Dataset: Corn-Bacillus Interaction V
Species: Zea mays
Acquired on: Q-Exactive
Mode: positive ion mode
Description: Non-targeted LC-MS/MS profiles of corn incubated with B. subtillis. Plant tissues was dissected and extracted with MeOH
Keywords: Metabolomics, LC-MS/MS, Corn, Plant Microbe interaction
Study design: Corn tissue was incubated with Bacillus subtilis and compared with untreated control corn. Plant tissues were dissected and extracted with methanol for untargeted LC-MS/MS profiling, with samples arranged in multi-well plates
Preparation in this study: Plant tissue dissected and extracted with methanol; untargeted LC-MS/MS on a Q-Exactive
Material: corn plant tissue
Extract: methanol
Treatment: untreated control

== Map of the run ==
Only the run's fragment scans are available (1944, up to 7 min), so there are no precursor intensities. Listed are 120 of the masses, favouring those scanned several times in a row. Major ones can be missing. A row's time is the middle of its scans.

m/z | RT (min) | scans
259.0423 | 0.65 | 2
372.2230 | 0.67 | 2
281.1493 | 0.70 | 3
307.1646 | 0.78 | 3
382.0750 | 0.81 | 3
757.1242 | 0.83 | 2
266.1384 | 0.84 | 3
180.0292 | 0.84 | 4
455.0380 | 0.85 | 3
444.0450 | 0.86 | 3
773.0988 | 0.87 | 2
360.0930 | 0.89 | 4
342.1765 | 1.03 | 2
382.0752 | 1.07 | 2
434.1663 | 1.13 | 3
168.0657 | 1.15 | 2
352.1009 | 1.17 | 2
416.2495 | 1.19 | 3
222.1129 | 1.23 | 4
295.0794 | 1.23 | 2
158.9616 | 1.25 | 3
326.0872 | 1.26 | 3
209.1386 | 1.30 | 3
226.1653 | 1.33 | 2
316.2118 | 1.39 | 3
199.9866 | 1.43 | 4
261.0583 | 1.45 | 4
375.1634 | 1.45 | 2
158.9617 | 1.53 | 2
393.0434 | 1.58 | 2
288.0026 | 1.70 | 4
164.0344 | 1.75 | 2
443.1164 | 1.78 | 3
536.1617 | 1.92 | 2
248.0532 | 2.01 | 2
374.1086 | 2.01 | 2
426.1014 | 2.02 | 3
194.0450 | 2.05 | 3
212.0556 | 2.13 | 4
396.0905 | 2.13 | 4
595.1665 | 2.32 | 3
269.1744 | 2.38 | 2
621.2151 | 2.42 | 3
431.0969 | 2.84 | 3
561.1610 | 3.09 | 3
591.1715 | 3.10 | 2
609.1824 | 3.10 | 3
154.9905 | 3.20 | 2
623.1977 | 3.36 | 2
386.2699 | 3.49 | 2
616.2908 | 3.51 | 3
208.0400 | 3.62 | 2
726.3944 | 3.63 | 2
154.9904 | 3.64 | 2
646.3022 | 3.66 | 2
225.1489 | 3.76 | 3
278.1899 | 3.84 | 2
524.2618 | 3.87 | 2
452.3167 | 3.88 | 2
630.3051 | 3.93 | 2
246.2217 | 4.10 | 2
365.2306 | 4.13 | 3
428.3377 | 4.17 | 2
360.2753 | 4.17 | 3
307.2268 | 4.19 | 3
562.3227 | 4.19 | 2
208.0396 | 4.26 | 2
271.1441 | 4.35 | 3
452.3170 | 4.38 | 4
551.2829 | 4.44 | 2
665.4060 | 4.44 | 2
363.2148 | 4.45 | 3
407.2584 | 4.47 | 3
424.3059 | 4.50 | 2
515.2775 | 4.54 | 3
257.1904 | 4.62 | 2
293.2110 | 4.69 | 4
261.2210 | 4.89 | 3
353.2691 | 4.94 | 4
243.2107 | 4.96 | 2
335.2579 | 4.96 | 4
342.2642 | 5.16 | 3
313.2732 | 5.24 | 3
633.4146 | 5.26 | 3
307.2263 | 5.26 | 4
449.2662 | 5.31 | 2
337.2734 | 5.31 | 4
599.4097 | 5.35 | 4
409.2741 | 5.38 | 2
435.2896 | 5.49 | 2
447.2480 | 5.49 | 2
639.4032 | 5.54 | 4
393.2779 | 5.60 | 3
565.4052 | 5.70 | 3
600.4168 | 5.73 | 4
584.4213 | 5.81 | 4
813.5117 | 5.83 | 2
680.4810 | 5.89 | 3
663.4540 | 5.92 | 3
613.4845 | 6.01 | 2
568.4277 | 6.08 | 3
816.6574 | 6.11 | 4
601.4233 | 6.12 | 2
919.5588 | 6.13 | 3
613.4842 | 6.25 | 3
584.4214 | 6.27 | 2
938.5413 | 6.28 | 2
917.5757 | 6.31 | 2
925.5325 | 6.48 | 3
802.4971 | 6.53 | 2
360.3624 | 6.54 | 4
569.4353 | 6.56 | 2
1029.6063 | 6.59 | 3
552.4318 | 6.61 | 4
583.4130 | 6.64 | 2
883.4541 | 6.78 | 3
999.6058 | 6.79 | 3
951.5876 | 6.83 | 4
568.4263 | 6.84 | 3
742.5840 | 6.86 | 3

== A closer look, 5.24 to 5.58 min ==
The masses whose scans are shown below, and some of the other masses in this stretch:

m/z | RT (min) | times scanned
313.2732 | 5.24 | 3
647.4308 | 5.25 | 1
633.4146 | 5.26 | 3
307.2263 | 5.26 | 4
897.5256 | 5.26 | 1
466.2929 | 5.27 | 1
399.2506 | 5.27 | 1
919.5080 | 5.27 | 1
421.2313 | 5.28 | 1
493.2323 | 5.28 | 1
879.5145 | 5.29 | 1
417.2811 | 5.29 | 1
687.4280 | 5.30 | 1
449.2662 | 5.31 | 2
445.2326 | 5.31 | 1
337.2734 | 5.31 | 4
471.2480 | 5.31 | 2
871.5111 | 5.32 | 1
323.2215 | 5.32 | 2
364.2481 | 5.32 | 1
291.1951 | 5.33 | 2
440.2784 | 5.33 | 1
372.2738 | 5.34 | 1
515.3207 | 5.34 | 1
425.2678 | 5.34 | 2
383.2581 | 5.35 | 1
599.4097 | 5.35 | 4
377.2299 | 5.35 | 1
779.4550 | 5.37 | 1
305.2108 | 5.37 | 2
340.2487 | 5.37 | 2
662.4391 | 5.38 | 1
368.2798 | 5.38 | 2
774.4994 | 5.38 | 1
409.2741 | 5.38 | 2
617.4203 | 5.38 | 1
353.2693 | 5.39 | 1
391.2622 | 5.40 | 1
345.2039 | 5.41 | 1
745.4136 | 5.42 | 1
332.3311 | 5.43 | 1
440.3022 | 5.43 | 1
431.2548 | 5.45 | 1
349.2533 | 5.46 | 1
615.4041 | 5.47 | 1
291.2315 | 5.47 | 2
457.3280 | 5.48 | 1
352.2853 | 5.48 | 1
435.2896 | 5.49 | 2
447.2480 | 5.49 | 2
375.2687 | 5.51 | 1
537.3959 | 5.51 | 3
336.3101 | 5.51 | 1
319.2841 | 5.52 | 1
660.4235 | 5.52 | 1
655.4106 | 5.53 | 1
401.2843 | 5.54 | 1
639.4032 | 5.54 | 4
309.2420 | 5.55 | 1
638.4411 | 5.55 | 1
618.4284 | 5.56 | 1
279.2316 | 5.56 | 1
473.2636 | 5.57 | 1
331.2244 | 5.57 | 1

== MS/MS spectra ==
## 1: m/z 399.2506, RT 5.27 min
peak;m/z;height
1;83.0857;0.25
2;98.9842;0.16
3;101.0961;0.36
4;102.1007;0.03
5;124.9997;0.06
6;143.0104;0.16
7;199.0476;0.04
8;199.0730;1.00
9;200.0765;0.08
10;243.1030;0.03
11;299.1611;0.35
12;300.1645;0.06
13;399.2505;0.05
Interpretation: Level 3: C18H39O7P | [M+H]+ | Tri(butoxyethyl)phosphate or isomer | CCCCOCCOP(=O)(OCCOCCCC)OCCOCCCC.
Assigned peaks: 399.2505 C18H40O7P+ precursor; 299.1611 C12H28O6P+ loss of C6H12O; 199.0730 C6H16O5P+; 143.0104 C2H8O5P+; 124.9997 C2H6O4P+; 101.0961 C6H13O+; 98.9842 H4O4P+; 83.0857 C6H11+

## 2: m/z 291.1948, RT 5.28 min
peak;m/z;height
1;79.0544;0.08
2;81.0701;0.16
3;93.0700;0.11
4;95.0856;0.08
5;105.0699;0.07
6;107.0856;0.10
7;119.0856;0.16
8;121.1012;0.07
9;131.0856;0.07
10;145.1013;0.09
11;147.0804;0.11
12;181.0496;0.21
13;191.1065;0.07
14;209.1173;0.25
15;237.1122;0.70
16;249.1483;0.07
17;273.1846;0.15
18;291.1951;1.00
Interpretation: Composition C18H27O3+; not identified further.
Assigned peaks: 291.1951 C18H27O3+ precursor; 273.1846 C18H25O2+ loss of H2O; 249.1483 C15H21O3+ loss of C3H6; 209.1173 C12H17O3+ loss of C6H10; 191.1065 C12H15O2+ loss of C6H12O; 147.0804 C10H11O+ loss of C8H16O2; 145.1013 C11H13+ loss of C7H14O3; 131.0856 C10H11+ loss of C8H16O3; 119.0856 C9H11+ loss of C9H16O3; 107.0856 C8H11+ loss of C10H16O3; 105.0699 C8H9+ loss of C10H18O3; 95.0856 C7H11+ loss of C11H16O3; 93.0700 C7H9+ loss of C11H18O3; 81.0701 C6H9+; 79.0544 C6H7+

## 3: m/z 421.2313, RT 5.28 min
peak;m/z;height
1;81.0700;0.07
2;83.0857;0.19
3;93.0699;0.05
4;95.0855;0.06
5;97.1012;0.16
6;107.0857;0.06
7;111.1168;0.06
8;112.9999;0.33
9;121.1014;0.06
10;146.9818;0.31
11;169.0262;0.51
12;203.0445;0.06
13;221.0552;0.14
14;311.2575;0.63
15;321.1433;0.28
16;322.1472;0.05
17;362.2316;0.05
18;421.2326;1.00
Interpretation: Comes out with scan 1, and the two masses fit one molecule, C18H39O7P, as [M+H]+ there and [M+Na]+ here. Tentatively Tri(butoxyethyl)phosphate, CCCCOCCOP(=O)(OCCOCCCC)OCCOCCCC or a related isomer (C18H39O7P, [M+Na]+).
Ranked candidates for C18H39O7P [M+Na]+: Tri(butoxyethyl)phosphate, CCCCOCCOP(=O)(OCCOCCCC)OCCOCCCC (0.26); tris[2-(2-methylpropoxy)ethyl] phosphate, CC(C)COCCOP(=O)(OCCOCC(C)C)OCCOCC(C)C (0.04); none of these (0.70)
Assigned peaks: 421.2326 C18H39NaO7P+ precursor; 321.1433 C12H27NaO6P+ loss of C6H12O; 311.2575 C17H36NaO3+ loss of CH3O4P; 221.0552 C6H15NaO5P+; 203.0445 C6H13NaO4P+; 146.9818 C2H5NaO4P+; 111.1168 C8H15+; 107.0857 C8H11+; 97.1012 C7H13+; 95.0855 C7H11+; 93.0699 C7H9+; 83.0857 C6H11+; 81.0700 C6H9+

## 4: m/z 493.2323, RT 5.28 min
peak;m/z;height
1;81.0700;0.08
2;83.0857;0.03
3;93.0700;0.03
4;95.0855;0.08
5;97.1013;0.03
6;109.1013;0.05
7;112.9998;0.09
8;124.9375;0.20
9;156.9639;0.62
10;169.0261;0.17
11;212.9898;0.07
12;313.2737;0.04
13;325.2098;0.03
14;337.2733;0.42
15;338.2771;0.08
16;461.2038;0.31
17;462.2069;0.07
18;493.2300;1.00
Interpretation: Small ions: 109.1013 C8H13+, 95.0855 C7H11+, 81.0700 C6H9+.

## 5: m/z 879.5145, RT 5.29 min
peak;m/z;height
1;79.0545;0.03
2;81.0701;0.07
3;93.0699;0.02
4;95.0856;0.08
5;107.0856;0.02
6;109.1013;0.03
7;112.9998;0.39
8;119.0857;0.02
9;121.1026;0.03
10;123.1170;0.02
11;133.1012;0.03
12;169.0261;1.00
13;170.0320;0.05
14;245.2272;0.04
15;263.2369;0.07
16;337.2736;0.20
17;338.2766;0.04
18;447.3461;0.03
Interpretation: Small ions: 95.0856 C7H11+, 81.0701 C6H9+.

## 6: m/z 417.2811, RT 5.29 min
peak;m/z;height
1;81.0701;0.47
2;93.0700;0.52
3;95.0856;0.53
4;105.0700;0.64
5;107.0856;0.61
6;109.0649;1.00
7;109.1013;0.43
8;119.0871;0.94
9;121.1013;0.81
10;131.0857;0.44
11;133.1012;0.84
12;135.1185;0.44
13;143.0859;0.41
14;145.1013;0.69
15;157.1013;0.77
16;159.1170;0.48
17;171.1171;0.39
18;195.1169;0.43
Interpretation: Tentative composition C29H37O2+.
Assigned peaks: 195.1169 C15H15+; 171.1171 C13H15+; 159.1170 C12H15+; 157.1013 C12H13+; 145.1013 C11H13+; 143.0859 C11H11+; 133.1012 C10H13+; 131.0857 C10H11+; 109.1013 C8H13+; 109.0649 C7H9O+; 107.0856 C8H11+; 105.0700 C8H9+; 95.0856 C7H11+; 93.0700 C7H9+; 81.0701 C6H9+

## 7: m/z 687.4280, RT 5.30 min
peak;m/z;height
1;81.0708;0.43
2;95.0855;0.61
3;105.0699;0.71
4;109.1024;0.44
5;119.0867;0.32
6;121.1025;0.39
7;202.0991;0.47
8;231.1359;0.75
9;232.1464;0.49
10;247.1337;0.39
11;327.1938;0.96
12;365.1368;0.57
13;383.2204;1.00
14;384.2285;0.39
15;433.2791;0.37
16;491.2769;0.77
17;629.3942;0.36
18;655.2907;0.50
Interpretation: Small ions: 105.0699 C8H9+, 95.0855 C7H11+, 81.0708 C6H9+.

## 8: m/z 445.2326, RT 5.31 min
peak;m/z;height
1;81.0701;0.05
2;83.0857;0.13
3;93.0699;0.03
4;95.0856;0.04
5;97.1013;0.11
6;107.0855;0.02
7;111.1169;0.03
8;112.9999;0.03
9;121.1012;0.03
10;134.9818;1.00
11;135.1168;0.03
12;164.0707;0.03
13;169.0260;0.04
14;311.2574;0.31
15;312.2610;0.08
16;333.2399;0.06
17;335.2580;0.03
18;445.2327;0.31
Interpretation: C20H39NaO7P+; most likely C20H39O7P as [M+Na]+. No structure assigned.
Ranked candidates for C20H39O7P [M+Na]+: CCCCCCC=CCCCCCCCC(=O)OCC(O)COP(=O)(O)OC (in silico) (0.12); none of these (0.88)
Assigned peaks: 445.2327 C20H39NaO7P+ precursor; 333.2399 C19H34NaO3+ loss of CH5O4P; 134.9818 CH5NaO4P+; 97.1013 C7H13+; 83.0857 C6H11+; 81.0701 C6H9+

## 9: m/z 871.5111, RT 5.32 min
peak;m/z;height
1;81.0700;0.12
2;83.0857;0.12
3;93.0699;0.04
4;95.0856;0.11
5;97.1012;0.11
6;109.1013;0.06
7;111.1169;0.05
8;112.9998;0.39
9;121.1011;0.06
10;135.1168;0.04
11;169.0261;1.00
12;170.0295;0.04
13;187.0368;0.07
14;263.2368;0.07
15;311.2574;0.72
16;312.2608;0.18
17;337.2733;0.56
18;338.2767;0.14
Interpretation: Tentative composition C40H82NaO14P2+. A better scan would help confirm this.
Assigned peaks: 263.2368 C18H31O+; 135.1168 C10H15+; 111.1169 C8H15+; 109.1013 C8H13+; 97.1012 C7H13+; 95.0856 C7H11+; 93.0699 C7H9+; 83.0857 C6H11+; 81.0700 C6H9+

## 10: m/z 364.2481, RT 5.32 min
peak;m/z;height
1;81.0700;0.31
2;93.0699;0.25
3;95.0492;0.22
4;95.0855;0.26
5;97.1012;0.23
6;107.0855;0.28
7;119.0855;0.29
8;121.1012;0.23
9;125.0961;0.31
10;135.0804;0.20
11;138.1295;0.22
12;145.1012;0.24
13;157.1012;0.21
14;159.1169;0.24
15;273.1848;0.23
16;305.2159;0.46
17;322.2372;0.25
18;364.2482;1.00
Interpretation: Composition C21H34NO4+; not identified further.
Assigned peaks: 364.2482 C21H34NO4+ precursor; 322.2372 C19H32NO3+ loss of C2H2O; 273.1848 C18H25O2+ loss of C3H9NO2; 159.1169 C12H15+; 157.1012 C12H13+; 145.1012 C11H13+; 135.0804 C9H11O+; 125.0961 C8H13O+; 119.0855 C9H11+; 107.0855 C8H11+; 97.1012 C7H13+; 95.0855 C7H11+; 95.0492 C6H7O+; 93.0699 C7H9+; 81.0700 C6H9+

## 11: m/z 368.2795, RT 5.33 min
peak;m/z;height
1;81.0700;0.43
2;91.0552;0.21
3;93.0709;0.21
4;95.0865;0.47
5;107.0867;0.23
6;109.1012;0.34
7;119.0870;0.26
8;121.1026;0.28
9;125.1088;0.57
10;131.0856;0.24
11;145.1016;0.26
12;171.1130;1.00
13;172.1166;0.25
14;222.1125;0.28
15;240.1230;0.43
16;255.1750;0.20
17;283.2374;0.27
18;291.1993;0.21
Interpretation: Composition C21H38NO4+; not identified further.

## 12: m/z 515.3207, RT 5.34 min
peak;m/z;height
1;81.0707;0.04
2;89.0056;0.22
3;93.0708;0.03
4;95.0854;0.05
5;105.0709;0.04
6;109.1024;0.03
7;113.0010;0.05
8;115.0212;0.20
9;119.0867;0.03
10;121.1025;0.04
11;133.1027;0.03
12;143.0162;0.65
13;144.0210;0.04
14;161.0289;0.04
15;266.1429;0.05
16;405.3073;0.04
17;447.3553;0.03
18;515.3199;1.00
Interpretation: Tentative composition C25H48NaO9+. This ion alone may not settle the call.

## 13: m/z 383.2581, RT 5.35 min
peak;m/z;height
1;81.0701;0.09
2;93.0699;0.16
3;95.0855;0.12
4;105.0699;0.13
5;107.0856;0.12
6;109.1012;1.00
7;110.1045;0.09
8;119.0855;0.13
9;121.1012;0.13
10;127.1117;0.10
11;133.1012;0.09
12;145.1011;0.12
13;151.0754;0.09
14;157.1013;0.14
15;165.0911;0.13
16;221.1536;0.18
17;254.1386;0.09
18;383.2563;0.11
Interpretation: C25H35O3+; most likely C25H34O3 as [M+H]+. No structure assigned.
Assigned peaks: 383.2563 C25H35O3+ precursor; 221.1536 C14H21O2+ loss of C11H14O; 165.0911 C10H13O2+; 157.1013 C12H13+; 151.0754 C9H11O2+; 145.1011 C11H13+; 133.1012 C10H13+; 127.1117 C8H15O+; 119.0855 C9H11+; 109.1012 C8H13+; 107.0856 C8H11+; 105.0699 C8H9+; 95.0855 C7H11+; 93.0699 C7H9+; 81.0701 C6H9+

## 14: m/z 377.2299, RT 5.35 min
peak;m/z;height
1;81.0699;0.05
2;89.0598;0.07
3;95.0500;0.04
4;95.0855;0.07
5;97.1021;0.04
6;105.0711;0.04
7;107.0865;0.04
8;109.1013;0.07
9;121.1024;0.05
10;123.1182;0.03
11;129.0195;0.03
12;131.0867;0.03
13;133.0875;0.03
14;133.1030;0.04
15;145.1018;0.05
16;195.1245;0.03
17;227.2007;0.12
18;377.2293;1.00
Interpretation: C20H34NaO5+; most likely C20H34O5 as [M+Na]+. No structure assigned.
Assigned peaks: 377.2293 C20H34NaO5+ precursor; 227.2007 C14H27O2+ loss of C6H7NaO3; 145.1018 C11H13+; 109.1013 C8H13+; 107.0865 C8H11+; 97.1021 C7H13+; 95.0855 C7H11+; 95.0500 C6H7O+; 81.0699 C6H9+

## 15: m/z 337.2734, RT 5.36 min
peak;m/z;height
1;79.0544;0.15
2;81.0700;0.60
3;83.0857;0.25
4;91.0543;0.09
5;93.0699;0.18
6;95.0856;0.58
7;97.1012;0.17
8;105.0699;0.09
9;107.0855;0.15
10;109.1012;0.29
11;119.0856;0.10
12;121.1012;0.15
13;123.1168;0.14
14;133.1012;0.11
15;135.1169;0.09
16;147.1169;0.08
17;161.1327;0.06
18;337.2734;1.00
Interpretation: Tentatively the lipid MG 18:2 (C21H38O4, [M+H-H2O]+).
Assigned peaks: 337.2734 C21H37O3+ precursor; 161.1327 C12H17+ loss of C9H20O3; 147.1169 C11H15+ loss of C10H22O3; 135.1169 C10H15+; 133.1012 C10H13+; 123.1168 C9H15+; 119.0856 C9H11+; 109.1012 C8H13+; 107.0855 C8H11+; 105.0699 C8H9+; 97.1012 C7H13+; 95.0856 C7H11+; 93.0699 C7H9+; 91.0543 C7H7+; 83.0857 C6H11+; 81.0700 C6H9+; 79.0544 C6H7+

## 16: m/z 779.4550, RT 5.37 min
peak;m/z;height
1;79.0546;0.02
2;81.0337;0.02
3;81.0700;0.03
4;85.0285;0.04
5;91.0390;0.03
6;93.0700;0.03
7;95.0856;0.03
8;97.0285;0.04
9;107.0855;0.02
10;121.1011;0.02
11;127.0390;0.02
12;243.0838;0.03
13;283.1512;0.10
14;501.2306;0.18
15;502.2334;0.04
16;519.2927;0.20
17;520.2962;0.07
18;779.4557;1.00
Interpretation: C40H68NaO13+; most likely C40H68O13 as [M+Na]+. No structure assigned.
Assigned peaks: 779.4557 C40H68NaO13+ precursor; 519.2927 C27H44NaO8+; 283.1512 C13H24NaO5+; 243.0838 C9H16NaO6+; 127.0390 C6H7O3+; 107.0855 C8H11+; 97.0285 C5H5O2+; 95.0856 C7H11+; 93.0700 C7H9+; 91.0390 C3H7O3+; 85.0285 C4H5O2+; 81.0700 C6H9+; 81.0337 C5H5O+; 79.0546 C6H7+

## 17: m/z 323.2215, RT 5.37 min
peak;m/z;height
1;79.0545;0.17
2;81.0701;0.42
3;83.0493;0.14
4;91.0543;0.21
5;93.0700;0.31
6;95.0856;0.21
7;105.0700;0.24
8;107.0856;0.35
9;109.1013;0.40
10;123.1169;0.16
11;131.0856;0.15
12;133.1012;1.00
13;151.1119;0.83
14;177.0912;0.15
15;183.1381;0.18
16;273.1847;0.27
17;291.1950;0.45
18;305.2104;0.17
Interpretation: Tentatively the lipid FA 18:4;O2 methyl ester (C19H30O4, [M+H]+).
Assigned peaks: 305.2104 C19H29O3+ loss of H2O; 291.1950 C18H27O3+ loss of CH4O; 273.1847 C18H25O2+; 183.1381 C11H19O2+ loss of C8H12O2; 177.0912 C11H13O2+ loss of C8H18O2; 151.1119 C10H15O+ loss of C9H16O3; 133.1012 C10H13+ loss of C9H18O4; 131.0856 C10H11+ loss of C9H20O4; 123.1169 C9H15+; 109.1013 C8H13+; 107.0856 C8H11+; 105.0700 C8H9+; 95.0856 C7H11+; 93.0700 C7H9+; 91.0543 C7H7+; 83.0493 C5H7O+; 81.0701 C6H9+; 79.0545 C6H7+

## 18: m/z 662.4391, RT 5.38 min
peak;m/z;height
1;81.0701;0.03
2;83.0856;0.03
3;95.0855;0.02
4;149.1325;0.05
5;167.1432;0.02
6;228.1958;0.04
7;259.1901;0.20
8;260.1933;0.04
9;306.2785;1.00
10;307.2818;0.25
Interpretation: Composition C34H65NO9P+; not identified further. Class: Glycerophospholipids. A better scan would help confirm this.
Assigned peaks: 306.2785 C20H36NO+; 259.1901 C14H27O4+; 228.1958 C13H26NO2+; 149.1325 C11H17+

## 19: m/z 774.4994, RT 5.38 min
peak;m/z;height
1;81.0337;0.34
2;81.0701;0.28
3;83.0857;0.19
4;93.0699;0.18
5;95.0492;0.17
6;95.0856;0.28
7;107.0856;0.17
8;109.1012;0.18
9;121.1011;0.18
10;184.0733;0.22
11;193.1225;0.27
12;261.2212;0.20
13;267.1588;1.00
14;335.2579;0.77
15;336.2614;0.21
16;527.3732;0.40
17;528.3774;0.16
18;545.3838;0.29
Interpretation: Elutes with scan 16, and together they fit one molecule, C40H68O13, as [M+Na]+ there and [M+NH4]+ here. The ion is then C40H72NO13+.
Assigned peaks: 335.2579 C21H35O3+; 267.1588 C15H23O4+; 261.2212 C18H29O+; 193.1225 C12H17O2+; 109.1012 C8H13+; 107.0856 C8H11+; 95.0856 C7H11+; 95.0492 C6H7O+; 93.0699 C7H9+; 83.0857 C6H11+; 81.0701 C6H9+; 81.0337 C5H5O+

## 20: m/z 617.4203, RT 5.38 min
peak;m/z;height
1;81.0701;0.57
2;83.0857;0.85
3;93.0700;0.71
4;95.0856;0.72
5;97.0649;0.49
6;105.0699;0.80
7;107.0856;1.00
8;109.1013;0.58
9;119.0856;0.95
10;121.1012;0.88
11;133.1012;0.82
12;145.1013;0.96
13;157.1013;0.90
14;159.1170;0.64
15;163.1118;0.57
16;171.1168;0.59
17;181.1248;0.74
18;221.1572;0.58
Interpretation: C40H57O5+; most likely C40H56O5 as [M+H]+. No structure assigned. Class: Prenol lipids.
Assigned peaks: 171.1168 C13H15+; 163.1118 C11H15O+; 159.1170 C12H15+; 157.1013 C12H13+; 145.1013 C11H13+; 133.1012 C10H13+; 119.0856 C9H11+; 109.1013 C8H13+; 107.0856 C8H11+; 105.0699 C8H9+; 97.0649 C6H9O+; 95.0856 C7H11+; 93.0700 C7H9+; 83.0857 C6H11+; 81.0701 C6H9+

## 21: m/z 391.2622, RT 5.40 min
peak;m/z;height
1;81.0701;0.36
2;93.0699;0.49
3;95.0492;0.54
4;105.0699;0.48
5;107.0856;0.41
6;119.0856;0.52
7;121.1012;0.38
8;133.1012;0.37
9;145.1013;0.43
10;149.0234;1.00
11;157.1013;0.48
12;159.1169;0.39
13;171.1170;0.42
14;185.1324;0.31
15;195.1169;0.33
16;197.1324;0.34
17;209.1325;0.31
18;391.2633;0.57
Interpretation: Candidate ion formulas, none certain: C19H39N2O4S+, score 0.29. Small ions: 171.1170 C13H15+, 159.1169 C12H15+, 157.1013 C12H13+, 145.1013 C11H13+, 133.1012 C10H13+, 119.0856 C9H11+, 107.0856 C8H11+, 105.0699 C8H9+, 93.0699 C7H9+, 81.0701 C6H9+.

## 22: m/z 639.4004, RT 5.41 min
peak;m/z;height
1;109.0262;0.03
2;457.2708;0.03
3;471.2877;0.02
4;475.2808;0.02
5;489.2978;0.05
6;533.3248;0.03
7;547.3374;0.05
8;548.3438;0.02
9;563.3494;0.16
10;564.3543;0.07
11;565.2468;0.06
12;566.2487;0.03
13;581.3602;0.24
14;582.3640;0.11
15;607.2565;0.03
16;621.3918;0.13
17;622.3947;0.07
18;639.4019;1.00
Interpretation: C40H56NaO5+; most likely C40H56O5 as [M+Na]+. No structure assigned.
Assigned peaks: 639.4019 C40H56NaO5+ precursor; 621.3918 C40H54NaO4+ loss of H2O; 547.3374 C33H48NaO5+ loss of C7H8; 475.2808 C29H40NaO4+ loss of C11H16O; 457.2708 C29H38NaO3+ loss of C11H18O2; 109.0262 C4H6NaO2+

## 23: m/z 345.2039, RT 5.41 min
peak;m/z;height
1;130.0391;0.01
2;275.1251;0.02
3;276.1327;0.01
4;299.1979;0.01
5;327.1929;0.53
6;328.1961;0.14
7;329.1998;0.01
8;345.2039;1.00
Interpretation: C19H30NaO4+; most likely C19H30O4 as [M+Na]+. No structure assigned.
Assigned peaks: 345.2039 C19H30NaO4+ precursor; 327.1929 C19H28NaO3+ loss of H2O

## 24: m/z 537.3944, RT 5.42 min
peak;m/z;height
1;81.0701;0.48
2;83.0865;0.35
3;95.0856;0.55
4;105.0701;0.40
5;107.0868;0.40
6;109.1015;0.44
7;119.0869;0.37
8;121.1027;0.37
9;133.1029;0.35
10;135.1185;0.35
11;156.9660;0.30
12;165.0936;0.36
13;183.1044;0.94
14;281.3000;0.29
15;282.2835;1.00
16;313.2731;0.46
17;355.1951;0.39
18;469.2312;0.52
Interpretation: Tentative composition C30H58NaO4S+. A better scan would help confirm this.

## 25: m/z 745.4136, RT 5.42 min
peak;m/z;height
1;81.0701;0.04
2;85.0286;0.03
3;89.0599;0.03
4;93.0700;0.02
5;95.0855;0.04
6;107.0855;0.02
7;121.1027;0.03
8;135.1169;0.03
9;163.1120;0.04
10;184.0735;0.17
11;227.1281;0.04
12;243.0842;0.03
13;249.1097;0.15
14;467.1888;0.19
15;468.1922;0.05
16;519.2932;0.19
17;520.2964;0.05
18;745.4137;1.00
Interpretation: Small ions: 163.1120 C11H15O+, 135.1169 C10H15+, 107.0855 C8H11+, 95.0855 C7H11+, 93.0700 C7H9+, 89.0599 C4H9O2+, 85.0286 C4H5O2+, 81.0701 C6H9+.

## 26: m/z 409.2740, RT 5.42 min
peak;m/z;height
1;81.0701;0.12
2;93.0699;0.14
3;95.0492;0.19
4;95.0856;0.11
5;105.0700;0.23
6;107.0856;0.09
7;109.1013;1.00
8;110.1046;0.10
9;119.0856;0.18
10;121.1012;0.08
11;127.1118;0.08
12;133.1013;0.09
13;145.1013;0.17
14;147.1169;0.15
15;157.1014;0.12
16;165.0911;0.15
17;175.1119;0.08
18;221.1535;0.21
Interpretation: C27H37O3+; most likely C27H36O3 as [M+H]+. No structure assigned.
Ranked candidates for C27H36O3 [M+H]+: Apo-10'-violaxanthal, CC(C=CC=O)=CC=CC=C(C)C=CC=C(C)C=CC12OC1(C)CC(O)CC2(C)C (0.23); CC(C=CC=O)=CC=CC=C(C)C=CC=C(C)C1C=C2C(C)(C)CC(O)CC2(C)O1 (in silico) (0.05); CC(=O)CCCC(C)(C)C(=O)C=CC(C)=CC=CC(C)=CC=CC=C(C)C=CC=O (0.03); none of these (0.69)
Assigned peaks: 221.1535 C14H21O2+ loss of C13H16O; 175.1119 C12H15O+; 165.0911 C10H13O2+; 157.1014 C12H13+; 147.1169 C11H15+; 145.1013 C11H13+; 133.1013 C10H13+; 127.1118 C8H15O+; 119.0856 C9H11+; 109.1013 C8H13+; 107.0856 C8H11+; 105.0700 C8H9+; 95.0856 C7H11+; 95.0492 C6H7O+; 93.0699 C7H9+; 81.0701 C6H9+

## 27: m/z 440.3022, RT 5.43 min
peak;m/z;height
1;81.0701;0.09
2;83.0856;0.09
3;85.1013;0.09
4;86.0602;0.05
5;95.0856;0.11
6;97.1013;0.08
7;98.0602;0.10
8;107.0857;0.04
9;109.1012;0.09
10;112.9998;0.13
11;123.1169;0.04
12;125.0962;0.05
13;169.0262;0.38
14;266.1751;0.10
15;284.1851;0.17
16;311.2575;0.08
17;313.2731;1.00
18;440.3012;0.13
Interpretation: Small ions: 109.1012 C8H13+, 98.0602 C5H8NO+, 97.1013 C7H13+, 95.0856 C7H11+, 86.0602 C4H8NO+, 85.1013 C6H13+, 83.0856 C6H11+, 81.0701 C6H9+.

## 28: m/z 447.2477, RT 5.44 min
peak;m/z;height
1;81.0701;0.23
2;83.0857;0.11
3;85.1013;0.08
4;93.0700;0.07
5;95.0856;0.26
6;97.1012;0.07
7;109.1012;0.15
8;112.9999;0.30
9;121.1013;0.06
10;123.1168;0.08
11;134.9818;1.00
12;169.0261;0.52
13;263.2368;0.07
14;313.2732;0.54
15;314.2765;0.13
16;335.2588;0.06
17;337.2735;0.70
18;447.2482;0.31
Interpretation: Tentatively CCCCCCCCCCCCCCCC(=O)OCC(O)COP(=O)(O)OC or a related isomer (C20H41O7P, [M+Na]+).
Ranked candidates for C20H41O7P [M+Na]+: CCCCCCCCCCCCCCCC(=O)OCC(O)COP(=O)(O)OC (0.41); CCCCCCCCCCCCCCCC(=O)OC(CO)COP(=O)(O)OC (in silico) (0.03); none of these (0.56)
Assigned peaks: 447.2482 C20H41NaO7P+ precursor; 337.2735 C19H38NaO3+ loss of CH3O4P; 313.2732 C19H37O3+ loss of CH4NaO4P; 263.2368 C18H31O+; 134.9818 CH5NaO4P+; 123.1168 C9H15+; 109.1012 C8H13+; 97.1012 C7H13+; 95.0856 C7H11+; 93.0700 C7H9+; 85.1013 C6H13+; 83.0857 C6H11+; 81.0701 C6H9+

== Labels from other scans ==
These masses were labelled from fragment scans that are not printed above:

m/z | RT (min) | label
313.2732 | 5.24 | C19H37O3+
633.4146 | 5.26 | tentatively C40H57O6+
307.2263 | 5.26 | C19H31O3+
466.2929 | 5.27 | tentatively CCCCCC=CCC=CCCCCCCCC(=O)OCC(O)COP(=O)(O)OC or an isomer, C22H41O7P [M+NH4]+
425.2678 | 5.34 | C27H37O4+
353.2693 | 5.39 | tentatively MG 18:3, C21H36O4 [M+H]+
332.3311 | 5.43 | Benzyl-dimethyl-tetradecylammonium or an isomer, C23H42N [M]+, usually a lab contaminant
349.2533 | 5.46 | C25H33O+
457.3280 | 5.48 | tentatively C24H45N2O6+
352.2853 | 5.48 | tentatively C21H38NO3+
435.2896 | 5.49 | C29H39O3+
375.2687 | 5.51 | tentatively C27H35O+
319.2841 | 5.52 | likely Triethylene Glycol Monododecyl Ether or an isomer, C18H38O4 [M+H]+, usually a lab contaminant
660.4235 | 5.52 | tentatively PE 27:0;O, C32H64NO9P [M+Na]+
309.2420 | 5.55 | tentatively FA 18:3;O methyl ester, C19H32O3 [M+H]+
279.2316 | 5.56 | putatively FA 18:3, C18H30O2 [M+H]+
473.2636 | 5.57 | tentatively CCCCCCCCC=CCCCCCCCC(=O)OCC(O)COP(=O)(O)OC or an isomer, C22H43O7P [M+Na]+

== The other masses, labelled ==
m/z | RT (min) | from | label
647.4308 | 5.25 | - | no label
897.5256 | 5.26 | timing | probably [2M+H]+ of the molecule that gives 466.2929 (tentatively CCCCCC=CCC=CCCCCCCCC(=O)OCC(O)COP(=O)(O)OC or an isomer)
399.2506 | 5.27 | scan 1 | tentatively Tri(butoxyethyl)phosphate or an isomer, C18H39O7P [M+H]+, usually a lab contaminant
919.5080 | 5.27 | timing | probably [2M+Na]+ of the molecule that gives 466.2929 (tentatively CCCCCC=CCC=CCCCCCCCC(=O)OCC(O)COP(=O)(O)OC or an isomer)
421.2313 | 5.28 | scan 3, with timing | probably [M+Na]+ of the molecule that gives 399.2506 (tentatively Tri(butoxyethyl)phosphate or an isomer), usually a lab contaminant
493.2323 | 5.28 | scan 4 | no label
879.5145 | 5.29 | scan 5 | no label
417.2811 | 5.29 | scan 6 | tentatively C29H37O2+
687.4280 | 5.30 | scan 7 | no label
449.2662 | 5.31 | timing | probably [M+H]+ of the molecule that gives 466.2929 (tentatively CCCCCC=CCC=CCCCCCCCC(=O)OCC(O)COP(=O)(O)OC or an isomer)
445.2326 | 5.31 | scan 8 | probably C20H39O7P [M+Na]+
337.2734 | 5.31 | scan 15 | tentatively MG 18:2, C21H38O4 [M+H-H2O]+
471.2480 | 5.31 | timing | probably [M+Na]+ of the molecule that gives 466.2929 (tentatively CCCCCC=CCC=CCCCCCCCC(=O)OCC(O)COP(=O)(O)OC or an isomer)
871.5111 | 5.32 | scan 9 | tentatively C40H82NaO14P2+
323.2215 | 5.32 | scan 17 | tentatively FA 18:4;O2 methyl ester, C19H30O4 [M+H]+
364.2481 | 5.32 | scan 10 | C21H34NO4+
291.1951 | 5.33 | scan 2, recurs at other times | C18H27O3+ (perhaps background, or a peak's tail)
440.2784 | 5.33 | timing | probably [M+NH4]+ of the molecule that gives 445.2326 (C20H39O7P)
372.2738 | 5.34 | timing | probably [M+NH4]+ of the molecule that gives 377.2299 (C20H34O5)
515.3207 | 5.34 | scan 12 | tentatively C25H48NaO9+
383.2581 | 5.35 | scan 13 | probably C25H34O3 [M+H]+
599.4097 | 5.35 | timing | probably [M+H-H2O]+ of the molecule that gives 617.4203 (C40H56O5)
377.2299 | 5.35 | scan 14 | probably C20H34O5 [M+Na]+
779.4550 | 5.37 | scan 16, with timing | probably [M+Na]+ of the molecule that gives 774.4994 (C40H68O13)
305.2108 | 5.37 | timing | probably [M+H-H2O]+ of the molecule that gives 323.2215 (tentatively FA 18:4;O2 methyl ester)
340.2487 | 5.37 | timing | probably [M+NH4]+ of the molecule that gives 345.2039 (C19H30O4)
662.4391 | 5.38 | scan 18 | probably C34H65NO9P+
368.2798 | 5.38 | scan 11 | probably C21H38NO4+
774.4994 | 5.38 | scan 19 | probably C40H68O13 [M+NH4]+
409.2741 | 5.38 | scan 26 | probably C27H36O3 [M+H]+
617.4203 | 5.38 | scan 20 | probably C40H56O5 [M+H]+
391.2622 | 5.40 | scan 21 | no label
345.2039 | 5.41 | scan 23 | probably C19H30O4 [M+Na]+
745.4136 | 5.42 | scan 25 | no label
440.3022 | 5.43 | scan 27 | no label
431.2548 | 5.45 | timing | probably [M+Na]+ of the molecule that gives 409.2741 (C27H36O3)
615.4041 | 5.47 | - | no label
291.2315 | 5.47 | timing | probably [M+H-H2O]+ of the molecule that gives 309.2420 (tentatively FA 18:3;O methyl ester)
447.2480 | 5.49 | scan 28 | tentatively CCCCCCCCCCCCCCCC(=O)OCC(O)COP(=O)(O)OC or an isomer, C20H41O7P [M+Na]+
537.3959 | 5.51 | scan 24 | tentatively C30H58NaO4S+
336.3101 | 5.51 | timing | probably [M+NH4]+ of the molecule that gives 319.2841 (likely Triethylene Glycol Monododecyl Ether or an isomer), usually a lab contaminant
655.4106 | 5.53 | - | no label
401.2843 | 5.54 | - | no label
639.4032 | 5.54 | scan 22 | probably C40H56O5 [M+Na]+
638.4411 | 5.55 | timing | probably [M+H]+ of the molecule that gives 660.4235 (tentatively PE 27:0;O)
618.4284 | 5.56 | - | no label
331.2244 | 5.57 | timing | probably [M+Na]+ of the molecule that gives 309.2420 (tentatively FA 18:3;O methyl ester)

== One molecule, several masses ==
- At 5.27 min, 5 masses probably come from one molecule, tentatively CCCCCC=CCC=CCCCCCCCC(=O)OCC(O)COP(=O)(O)OC or an isomer (C22H41O7P): 466.2929 [M+NH4]+, 449.2662 [M+H]+, 471.2480 [M+Na]+, 897.5256 [2M+H]+ and 919.5080 [2M+Na]+.
- At 5.27 min, 2 masses probably come from one molecule, tentatively Tri(butoxyethyl)phosphate or an isomer (C18H39O7P), usually a lab contaminant: 399.2506 [M+H]+ and 421.2313 [M+Na]+.
- At 5.31 min, 2 masses probably come from one molecule, C20H39O7P: 445.2326 [M+Na]+ and 440.2784 [M+NH4]+.
- At 5.32 min, 2 masses probably come from one molecule, tentatively FA 18:4;O2 methyl ester (C19H30O4): 323.2215 [M+H]+ and 305.2108 [M+H-H2O]+.
- At 5.35 min, 2 masses probably come from one molecule, C20H34O5: 377.2299 [M+Na]+ and 372.2738 [M+NH4]+.
- At 5.38 min, 2 masses probably come from one molecule, C40H68O13: 774.4994 [M+NH4]+ and 779.4550 [M+Na]+.
- At 5.38 min, 2 masses probably come from one molecule, C27H36O3: 409.2741 [M+H]+ and 431.2548 [M+Na]+.
- At 5.38 min, 2 masses probably come from one molecule, C40H56O5: 617.4203 [M+H]+ and 599.4097 [M+H-H2O]+.
- At 5.41 min, 2 masses probably come from one molecule, C19H30O4: 345.2039 [M+Na]+ and 340.2487 [M+NH4]+.
- At 5.52 min, 2 masses probably come from one molecule, likely Triethylene Glycol Monododecyl Ether or an isomer (C18H38O4), usually a lab contaminant: 319.2841 [M+H]+ and 336.3101 [M+NH4]+.
- At 5.52 min, 2 masses probably come from one molecule, tentatively PE 27:0;O (C32H64NO9P): 660.4235 [M+Na]+ and 638.4411 [M+H]+.
- At 5.55 min, 3 masses probably come from one molecule, tentatively FA 18:3;O methyl ester (C19H32O3): 309.2420 [M+H]+, 331.2244 [M+Na]+ and 291.2315 [M+H-H2O]+.